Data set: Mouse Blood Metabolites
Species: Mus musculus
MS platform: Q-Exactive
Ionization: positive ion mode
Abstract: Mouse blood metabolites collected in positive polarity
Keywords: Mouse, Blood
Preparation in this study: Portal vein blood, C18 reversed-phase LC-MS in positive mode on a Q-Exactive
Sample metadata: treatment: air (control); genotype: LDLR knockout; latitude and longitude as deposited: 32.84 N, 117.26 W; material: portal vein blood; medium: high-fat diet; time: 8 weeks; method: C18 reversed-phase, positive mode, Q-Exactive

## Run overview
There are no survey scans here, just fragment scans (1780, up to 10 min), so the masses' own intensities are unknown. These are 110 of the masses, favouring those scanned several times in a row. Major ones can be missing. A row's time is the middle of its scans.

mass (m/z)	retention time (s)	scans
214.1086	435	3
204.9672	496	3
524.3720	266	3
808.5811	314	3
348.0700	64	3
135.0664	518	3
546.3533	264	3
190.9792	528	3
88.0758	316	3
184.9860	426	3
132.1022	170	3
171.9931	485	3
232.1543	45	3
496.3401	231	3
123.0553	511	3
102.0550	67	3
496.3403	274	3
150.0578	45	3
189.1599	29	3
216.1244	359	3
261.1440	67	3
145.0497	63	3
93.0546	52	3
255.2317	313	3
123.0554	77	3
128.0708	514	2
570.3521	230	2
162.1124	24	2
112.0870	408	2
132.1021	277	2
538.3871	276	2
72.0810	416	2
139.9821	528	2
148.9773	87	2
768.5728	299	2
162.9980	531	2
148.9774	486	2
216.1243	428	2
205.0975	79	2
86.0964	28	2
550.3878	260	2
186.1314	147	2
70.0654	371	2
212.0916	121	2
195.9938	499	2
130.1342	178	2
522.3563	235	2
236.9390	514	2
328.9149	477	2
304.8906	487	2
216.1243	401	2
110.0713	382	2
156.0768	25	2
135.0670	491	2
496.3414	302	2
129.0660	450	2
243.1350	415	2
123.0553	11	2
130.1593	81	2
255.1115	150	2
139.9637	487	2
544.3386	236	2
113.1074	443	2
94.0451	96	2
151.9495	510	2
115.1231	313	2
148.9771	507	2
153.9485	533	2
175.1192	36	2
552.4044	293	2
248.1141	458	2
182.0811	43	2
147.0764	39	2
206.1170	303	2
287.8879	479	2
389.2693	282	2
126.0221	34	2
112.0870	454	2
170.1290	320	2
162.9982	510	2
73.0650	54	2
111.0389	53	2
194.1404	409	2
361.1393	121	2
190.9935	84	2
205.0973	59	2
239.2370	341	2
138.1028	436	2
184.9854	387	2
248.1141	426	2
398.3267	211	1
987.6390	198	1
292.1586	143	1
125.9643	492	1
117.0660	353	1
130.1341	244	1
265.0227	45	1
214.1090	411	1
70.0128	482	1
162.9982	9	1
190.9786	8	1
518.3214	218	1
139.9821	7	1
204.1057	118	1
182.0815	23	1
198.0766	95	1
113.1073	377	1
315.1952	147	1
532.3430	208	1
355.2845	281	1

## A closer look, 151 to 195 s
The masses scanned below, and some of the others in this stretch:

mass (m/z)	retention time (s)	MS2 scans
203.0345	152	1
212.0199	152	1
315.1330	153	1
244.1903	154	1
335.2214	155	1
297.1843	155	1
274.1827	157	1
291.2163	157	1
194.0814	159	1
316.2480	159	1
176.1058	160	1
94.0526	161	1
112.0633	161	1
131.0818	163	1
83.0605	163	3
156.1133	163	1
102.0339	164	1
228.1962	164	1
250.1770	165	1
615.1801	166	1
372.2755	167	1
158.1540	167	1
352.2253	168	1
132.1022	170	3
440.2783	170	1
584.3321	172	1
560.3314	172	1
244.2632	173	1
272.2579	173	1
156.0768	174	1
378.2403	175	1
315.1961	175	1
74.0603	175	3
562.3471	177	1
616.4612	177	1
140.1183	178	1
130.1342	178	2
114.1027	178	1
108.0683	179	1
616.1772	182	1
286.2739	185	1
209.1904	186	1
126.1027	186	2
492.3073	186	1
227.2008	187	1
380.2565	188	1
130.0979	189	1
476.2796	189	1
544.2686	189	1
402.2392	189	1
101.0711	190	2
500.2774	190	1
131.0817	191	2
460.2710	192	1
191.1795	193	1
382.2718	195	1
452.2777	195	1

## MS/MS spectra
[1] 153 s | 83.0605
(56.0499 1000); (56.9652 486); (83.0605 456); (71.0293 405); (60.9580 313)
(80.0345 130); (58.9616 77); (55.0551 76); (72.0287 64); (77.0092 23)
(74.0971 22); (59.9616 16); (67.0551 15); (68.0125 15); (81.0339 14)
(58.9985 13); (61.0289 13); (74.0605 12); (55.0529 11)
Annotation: The ion is C4H7N2+. This scan alone may not settle the call.

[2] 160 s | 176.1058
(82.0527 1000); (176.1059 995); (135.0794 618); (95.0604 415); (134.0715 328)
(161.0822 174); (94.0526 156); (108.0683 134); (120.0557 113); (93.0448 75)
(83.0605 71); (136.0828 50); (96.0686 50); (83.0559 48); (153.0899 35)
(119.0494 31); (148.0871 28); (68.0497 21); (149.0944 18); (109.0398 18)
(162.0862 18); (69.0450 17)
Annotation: No confident match or formula.

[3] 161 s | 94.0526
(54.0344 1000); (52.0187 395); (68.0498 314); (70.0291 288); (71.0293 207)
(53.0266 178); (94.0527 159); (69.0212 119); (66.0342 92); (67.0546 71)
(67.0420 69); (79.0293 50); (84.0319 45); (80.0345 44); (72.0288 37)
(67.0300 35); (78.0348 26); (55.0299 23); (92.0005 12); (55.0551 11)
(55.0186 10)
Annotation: Small ions: 66.0342 C4H4N+, 54.0344 C3H4N+, 52.0187 C3H2N+.

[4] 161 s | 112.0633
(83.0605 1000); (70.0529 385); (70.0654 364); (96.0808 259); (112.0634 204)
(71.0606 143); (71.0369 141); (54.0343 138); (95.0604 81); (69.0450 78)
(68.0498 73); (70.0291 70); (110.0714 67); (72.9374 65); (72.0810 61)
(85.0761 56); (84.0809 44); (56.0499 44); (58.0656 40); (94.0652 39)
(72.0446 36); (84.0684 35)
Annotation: Neutral losses: C2H2O to 70.0529. Small ions: 95.0604 C5H7N2+, 83.0605 C4H7N2+, 71.0606 C3H7N2+, 70.0654 C4H8N+, 70.0291 C3H4NO+, 69.0450 C3H5N2+, 68.0498 C4H6N+, 54.0343 C3H4N+. Often a marker: 70.0654 (proline immonium); isomers are possible.

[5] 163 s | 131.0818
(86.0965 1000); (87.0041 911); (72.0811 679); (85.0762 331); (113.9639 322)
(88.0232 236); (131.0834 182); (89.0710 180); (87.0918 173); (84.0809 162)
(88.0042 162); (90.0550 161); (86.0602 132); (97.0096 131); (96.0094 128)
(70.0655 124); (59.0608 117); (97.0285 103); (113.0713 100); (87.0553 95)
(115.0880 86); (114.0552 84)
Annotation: Likely formula C5H10N2O2 ([M+H]+, ion C5H11N2O2+). Some main peaks are unassigned, so the spectrum may be mixed.

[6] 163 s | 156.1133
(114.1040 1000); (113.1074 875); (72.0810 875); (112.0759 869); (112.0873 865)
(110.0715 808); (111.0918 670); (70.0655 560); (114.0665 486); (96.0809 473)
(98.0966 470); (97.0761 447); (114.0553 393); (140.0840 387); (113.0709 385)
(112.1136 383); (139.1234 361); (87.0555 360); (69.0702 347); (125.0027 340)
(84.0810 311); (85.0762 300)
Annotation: The ion is C7H14N3O+. Confidence 0.97.
Peaks: 114.0665: C4H8N3O+ (loss of C3H6); 113.1074: C6H13N2+ (loss of HNCO); 113.0709: C5H9N2O+ (loss of C2H5N); 112.0873: C5H10N3+ (loss of C2H4O); 112.0759: C6H10NO+ (loss of CH4N2); 111.0918: C6H11N2+ (loss of CH3NO); 110.0715: C5H8N3+ (loss of C2H6O); 98.0966: C6H12N+ (loss of CH2N2O); 97.0761: C5H9N2+ (loss of C2H5NO); 96.0809: C6H10N+ (loss of CH4N2O); 87.0555: C3H7N2O+ (loss of C4H7N); 85.0762: C4H9N2+ (loss of C3H5NO); 84.0810: C5H10N+ (loss of C2H4N2O); 72.0810: C4H10N+ (loss of C3H4N2O); 70.0655: C4H8N+ (loss of C3H6N2O); 69.0702: C5H9+ (loss of C2H5N3O)

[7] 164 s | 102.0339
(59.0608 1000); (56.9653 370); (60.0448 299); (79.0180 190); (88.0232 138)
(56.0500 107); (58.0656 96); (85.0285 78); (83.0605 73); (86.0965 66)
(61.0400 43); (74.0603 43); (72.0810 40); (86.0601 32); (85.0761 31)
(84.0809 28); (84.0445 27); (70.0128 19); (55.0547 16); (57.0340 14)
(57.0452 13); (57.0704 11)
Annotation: No annotation.

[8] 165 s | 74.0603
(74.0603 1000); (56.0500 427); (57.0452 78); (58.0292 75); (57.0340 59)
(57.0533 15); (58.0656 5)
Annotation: Likely formula C3H7NO ([M+H]+, ion C3H8NO+). Confidence 0.96.
Structure candidates for C3H7NO [M+H]+, most likely first: 42% Aminoacetone, CC(=O)CN; 6% Acetone oxime, CC(C)=NO; 3% N-Methylacetamide, CNC(C)=O; 3% 3-Aminopropanal, NCCC=O; 46% not listed
Peaks: 74.0603: C3H8NO+ precursor; 58.0292: C2H4NO+ (loss of CH4); 57.0340: C3H5O+ (loss of NH3); 56.0500: C3H6N+ (loss of H2O)

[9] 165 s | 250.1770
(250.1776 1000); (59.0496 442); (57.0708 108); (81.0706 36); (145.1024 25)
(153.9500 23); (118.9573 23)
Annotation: Likely formula C13H25NO2 ([M+Na]+, ion C13H25NNaO2+). Another ion of the same compound would help confirm this. Confidence 0.77.
Peaks: 250.1776: C13H25NNaO2+ precursor; 145.1024: C11H13+; 81.0706: C6H9+; 59.0496: C3H7O+; 57.0708: C4H9+

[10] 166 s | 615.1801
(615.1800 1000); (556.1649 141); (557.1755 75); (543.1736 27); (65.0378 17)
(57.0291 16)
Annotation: Candidate ion formulas, none certain: C23H35O19+, score 0.13.

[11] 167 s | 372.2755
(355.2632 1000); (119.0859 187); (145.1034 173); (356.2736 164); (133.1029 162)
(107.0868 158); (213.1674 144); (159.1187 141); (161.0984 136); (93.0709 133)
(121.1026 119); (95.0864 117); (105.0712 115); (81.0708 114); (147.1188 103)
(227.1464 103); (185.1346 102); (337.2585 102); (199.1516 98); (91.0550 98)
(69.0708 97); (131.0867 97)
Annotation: The ion is C20H38NO5+. This scan alone may not settle the call. Some main peaks are unassigned, so the spectrum may be mixed.

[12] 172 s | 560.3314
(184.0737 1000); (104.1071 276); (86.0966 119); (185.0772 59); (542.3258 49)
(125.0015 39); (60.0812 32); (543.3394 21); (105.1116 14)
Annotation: Ion formula probably C28H51NO8P+. This scan alone may not settle the call. Confidence 0.72.
Peaks: 542.3258: C28H49NO7P+ (loss of H2O); 184.0737: C5H15NO4P+; 104.1071: C5H14NO+; 86.0966: C5H12N+

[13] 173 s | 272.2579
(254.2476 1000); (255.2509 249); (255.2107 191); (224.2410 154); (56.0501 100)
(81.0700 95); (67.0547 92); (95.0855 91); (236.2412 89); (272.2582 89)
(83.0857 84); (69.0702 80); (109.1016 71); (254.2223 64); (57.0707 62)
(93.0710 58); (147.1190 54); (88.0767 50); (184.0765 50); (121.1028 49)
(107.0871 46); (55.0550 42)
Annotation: Likely formula C16H33NO2 ([M+H]+, ion C16H34NO2+). Confidence 0.78.
Peaks: 272.2582: C16H34NO2+ precursor; 254.2476: C16H32NO+ (loss of H2O); 109.1016: C8H13+; 95.0855: C7H11+; 93.0710: C7H9+; 88.0767: C4H10NO+; 83.0857: C6H11+; 81.0700: C6H9+; 69.0702: C5H9+; 67.0547: C5H7+; 57.0707: C4H9+; 56.0501: C3H6N+; 55.0550: C4H7+

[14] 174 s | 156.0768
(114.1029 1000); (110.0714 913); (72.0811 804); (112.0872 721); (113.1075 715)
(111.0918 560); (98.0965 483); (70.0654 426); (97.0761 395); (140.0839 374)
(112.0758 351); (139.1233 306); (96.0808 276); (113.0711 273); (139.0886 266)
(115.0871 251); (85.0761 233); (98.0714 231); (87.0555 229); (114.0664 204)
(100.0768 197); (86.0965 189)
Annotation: Ion formula probably C6H10N3O2+.

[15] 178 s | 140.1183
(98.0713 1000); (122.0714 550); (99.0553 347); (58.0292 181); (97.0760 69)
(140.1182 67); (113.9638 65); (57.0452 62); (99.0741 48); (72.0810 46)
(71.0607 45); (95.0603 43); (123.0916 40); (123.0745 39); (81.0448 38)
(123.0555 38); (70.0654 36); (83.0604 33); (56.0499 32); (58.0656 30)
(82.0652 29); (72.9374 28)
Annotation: Likely formula C7H13N3 ([M+H]+, ion C7H14N3+).

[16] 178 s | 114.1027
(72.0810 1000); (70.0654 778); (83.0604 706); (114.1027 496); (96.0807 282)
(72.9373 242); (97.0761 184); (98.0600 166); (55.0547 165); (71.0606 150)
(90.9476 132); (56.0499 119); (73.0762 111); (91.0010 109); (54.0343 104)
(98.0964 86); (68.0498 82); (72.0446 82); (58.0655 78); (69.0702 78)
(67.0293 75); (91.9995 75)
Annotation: Likely formula C5H11N3 ([M+H]+, ion C5H12N3+). Confidence 0.89.
Peaks: 114.1027: C5H12N3+ precursor; 97.0761: C5H9N2+ (loss of NH3); 83.0604: C4H7N2+ (loss of CH5N); 73.0762: C3H9N2+ (loss of C2H3N); 72.0810: C4H10N+ (loss of CH2N2); 71.0606: C3H7N2+ (loss of C2H5N); 70.0654: C4H8N+ (loss of CH4N2); 68.0498: C4H6N+ (loss of CH6N2); 58.0655: C3H8N+ (loss of C2H4N2); 56.0499: C3H6N+ (loss of C2H6N2); 55.0547: C4H7+ (loss of CH5N3); 54.0343: C3H4N+ (loss of C2H8N2)

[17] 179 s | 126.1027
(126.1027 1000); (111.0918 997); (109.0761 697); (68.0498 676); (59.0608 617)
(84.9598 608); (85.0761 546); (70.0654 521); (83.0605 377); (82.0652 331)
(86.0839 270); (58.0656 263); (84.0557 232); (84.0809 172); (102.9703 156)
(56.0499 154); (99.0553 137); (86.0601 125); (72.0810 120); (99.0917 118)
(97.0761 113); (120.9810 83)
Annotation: The ion is C6H12N3+. Confidence 1.00.
Peaks: 126.1027: C6H12N3+ precursor; 109.0761: C6H9N2+ (loss of NH3); 99.0917: C5H11N2+ (loss of HCN); 97.0761: C5H9N2+ (loss of CH3N); 85.0761: C4H9N2+ (loss of C2H3N); 84.0809: C5H10N+ (loss of CH2N2); 84.0557: C3H6N3+ (loss of C3H6); 83.0605: C4H7N2+ (loss of C2H5N); 82.0652: C5H8N+ (loss of CH4N2); 72.0810: C4H10N+ (loss of C2H2N2); 70.0654: C4H8N+ (loss of C2H4N2); 68.0498: C4H6N+ (loss of C2H6N2); 59.0608: C2H7N2+ (loss of C4H5N); 58.0656: C3H8N+ (loss of C3H4N2); 56.0499: C3H6N+ (loss of C3H6N2)

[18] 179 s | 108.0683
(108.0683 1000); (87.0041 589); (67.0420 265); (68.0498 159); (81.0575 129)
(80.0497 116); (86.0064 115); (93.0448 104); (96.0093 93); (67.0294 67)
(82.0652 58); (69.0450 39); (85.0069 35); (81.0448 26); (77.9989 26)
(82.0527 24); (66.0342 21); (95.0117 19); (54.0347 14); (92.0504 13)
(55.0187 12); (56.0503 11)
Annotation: Neutral losses: HCN to 81.0575. Small ions: 93.0448 C5H5N2+, 80.0497 C5H6N+, 69.0450 C3H5N2+, 68.0498 C4H6N+, 67.0294 C3H3N2+.

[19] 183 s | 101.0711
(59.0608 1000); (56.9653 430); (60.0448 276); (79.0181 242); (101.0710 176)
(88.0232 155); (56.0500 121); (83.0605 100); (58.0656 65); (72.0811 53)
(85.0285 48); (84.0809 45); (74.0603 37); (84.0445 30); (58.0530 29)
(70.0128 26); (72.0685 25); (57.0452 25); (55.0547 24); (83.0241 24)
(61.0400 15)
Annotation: Likely formula C4H8N2O ([M+H]+, ion C4H9N2O+). Confidence 0.77.
Structure candidates for C4H8N2O [M+H]+, most likely first: 9% N-(1-aminoethenyl)acetamide, C=C(N)NC(C)=O; 7% N-(methyliminomethyl)acetamide, CN=CNC(C)=O; 84% not listed
Peaks: 101.0710: C4H9N2O+ precursor; 83.0605: C4H7N2+ (loss of H2O); 60.0448: C2H6NO+ (loss of C2H3N); 59.0608: C2H7N2+ (loss of C2H2O); 58.0656: C3H8N+ (loss of HNCO); 56.0500: C3H6N+ (loss of CH3NO)

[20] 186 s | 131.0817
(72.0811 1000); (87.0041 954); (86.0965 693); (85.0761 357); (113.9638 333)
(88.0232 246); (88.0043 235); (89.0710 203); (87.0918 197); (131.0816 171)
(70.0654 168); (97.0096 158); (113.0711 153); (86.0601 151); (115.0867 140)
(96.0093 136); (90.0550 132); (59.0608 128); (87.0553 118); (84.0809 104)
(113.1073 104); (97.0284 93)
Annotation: Likely formula C5H10N2O2 ([M+H]+, ion C5H11N2O2+).

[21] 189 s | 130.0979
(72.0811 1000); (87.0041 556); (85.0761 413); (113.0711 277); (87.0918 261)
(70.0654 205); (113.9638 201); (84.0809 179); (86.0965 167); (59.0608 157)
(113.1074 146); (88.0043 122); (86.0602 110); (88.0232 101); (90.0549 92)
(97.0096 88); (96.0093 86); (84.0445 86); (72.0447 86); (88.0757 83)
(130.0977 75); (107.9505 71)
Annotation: Ion formula probably C5H12N3O+. Confidence 0.54.
Peaks: 130.0977: C5H12N3O+ precursor; 113.0711: C5H9N2O+ (loss of NH3); 88.0757: C4H10NO+ (loss of CH2N2); 87.0918: C4H11N2+ (loss of HNCO); 86.0602: C4H8NO+ (loss of CH4N2); 85.0761: C4H9N2+ (loss of CH3NO); 84.0445: C4H6NO+ (loss of CH6N2); 72.0811: C4H10N+ (loss of CH2N2O); 72.0447: C3H6NO+ (loss of C2H6N2); 70.0654: C4H8N+ (loss of CH4N2O); 59.0608: C2H7N2+ (loss of C3H5NO)

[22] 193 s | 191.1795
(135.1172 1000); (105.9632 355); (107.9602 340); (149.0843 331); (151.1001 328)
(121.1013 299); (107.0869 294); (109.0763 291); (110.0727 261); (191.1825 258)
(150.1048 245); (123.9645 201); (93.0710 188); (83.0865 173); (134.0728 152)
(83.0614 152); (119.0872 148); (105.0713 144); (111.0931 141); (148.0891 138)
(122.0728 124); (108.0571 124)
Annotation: Ion formula probably C14H23+. May be an in-source fragment. Some main peaks are unassigned, so the spectrum may be mixed.

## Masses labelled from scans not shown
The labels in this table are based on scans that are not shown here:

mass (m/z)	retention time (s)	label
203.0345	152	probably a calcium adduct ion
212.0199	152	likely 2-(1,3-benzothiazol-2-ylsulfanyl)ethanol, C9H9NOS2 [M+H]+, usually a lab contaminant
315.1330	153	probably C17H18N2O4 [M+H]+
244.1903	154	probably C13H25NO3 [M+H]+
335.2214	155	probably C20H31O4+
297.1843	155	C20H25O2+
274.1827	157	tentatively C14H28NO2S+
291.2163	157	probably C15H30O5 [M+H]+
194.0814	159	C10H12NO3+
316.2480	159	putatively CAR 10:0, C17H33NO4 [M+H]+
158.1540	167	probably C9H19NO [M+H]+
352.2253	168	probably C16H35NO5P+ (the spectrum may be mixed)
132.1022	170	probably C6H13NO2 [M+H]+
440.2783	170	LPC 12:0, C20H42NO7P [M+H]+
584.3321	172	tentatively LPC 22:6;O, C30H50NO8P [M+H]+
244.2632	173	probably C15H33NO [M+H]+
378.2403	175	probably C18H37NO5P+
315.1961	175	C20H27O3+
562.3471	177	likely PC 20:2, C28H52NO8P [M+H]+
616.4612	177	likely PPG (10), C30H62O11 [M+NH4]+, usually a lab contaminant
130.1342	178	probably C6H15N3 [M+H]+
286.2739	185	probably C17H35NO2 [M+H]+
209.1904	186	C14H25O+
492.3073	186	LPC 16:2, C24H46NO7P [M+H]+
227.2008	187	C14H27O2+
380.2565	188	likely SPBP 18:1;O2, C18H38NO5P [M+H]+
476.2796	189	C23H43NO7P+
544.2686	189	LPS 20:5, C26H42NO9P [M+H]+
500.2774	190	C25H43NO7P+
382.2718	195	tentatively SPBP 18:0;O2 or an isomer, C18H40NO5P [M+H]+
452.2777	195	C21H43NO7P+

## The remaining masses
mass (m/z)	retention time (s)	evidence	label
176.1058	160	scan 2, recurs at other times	unknown (perhaps background, or a peak's tail)
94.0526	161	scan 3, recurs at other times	unknown (perhaps background, or a peak's tail)
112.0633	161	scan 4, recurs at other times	unknown (perhaps background, or a peak's tail)
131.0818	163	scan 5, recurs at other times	probably C5H10N2O2 [M+H]+ (the spectrum may be mixed) (perhaps background, or a peak's tail)
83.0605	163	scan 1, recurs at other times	probably C4H7N2+ (perhaps background, or a peak's tail)
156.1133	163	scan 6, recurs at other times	C7H14N3O+ (perhaps background, or a peak's tail)
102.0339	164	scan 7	unknown
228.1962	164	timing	probably [M+H]+ of the molecule that gives 250.1770 (C13H25NO2)
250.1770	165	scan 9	probably C13H25NO2 [M+Na]+
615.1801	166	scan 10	unknown
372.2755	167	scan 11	probably C20H38NO5+ (the spectrum may be mixed)
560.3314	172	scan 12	tentatively C28H51NO8P+
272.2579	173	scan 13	probably C16H33NO2 [M+H]+
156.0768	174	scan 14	tentatively C6H10N3O2+
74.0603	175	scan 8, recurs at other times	probably C3H7NO [M+H]+ (perhaps background, or a peak's tail)
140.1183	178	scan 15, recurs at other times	probably C7H13N3 [M+H]+ (perhaps background, or a peak's tail)
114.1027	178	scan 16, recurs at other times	probably C5H11N3 [M+H]+ (perhaps background, or a peak's tail)
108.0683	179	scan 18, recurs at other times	unknown (perhaps background, or a peak's tail)
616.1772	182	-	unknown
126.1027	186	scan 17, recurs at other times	C6H12N3+ (perhaps background, or a peak's tail)
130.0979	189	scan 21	tentatively C5H12N3O+
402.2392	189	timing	probably [M+Na]+ of the molecule that gives 380.2565 (likely SPBP 18:1;O2)
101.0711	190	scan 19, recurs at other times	probably C4H8N2O [M+H]+ (perhaps background, or a peak's tail)
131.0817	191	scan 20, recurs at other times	probably C5H10N2O2 [M+H]+ (perhaps background, or a peak's tail)
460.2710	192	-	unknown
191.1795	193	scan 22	tentatively C14H23+ (the spectrum may be mixed)

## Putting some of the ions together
- At 165 s, 2 masses probably come from one molecule, C13H25NO2: 250.1770 [M+Na]+ and 228.1962 [M+H]+.
- At 188 s, 2 masses probably come from one molecule, likely SPBP 18:1;O2 (C18H38NO5P): 380.2565 [M+H]+ and 402.2392 [M+Na]+.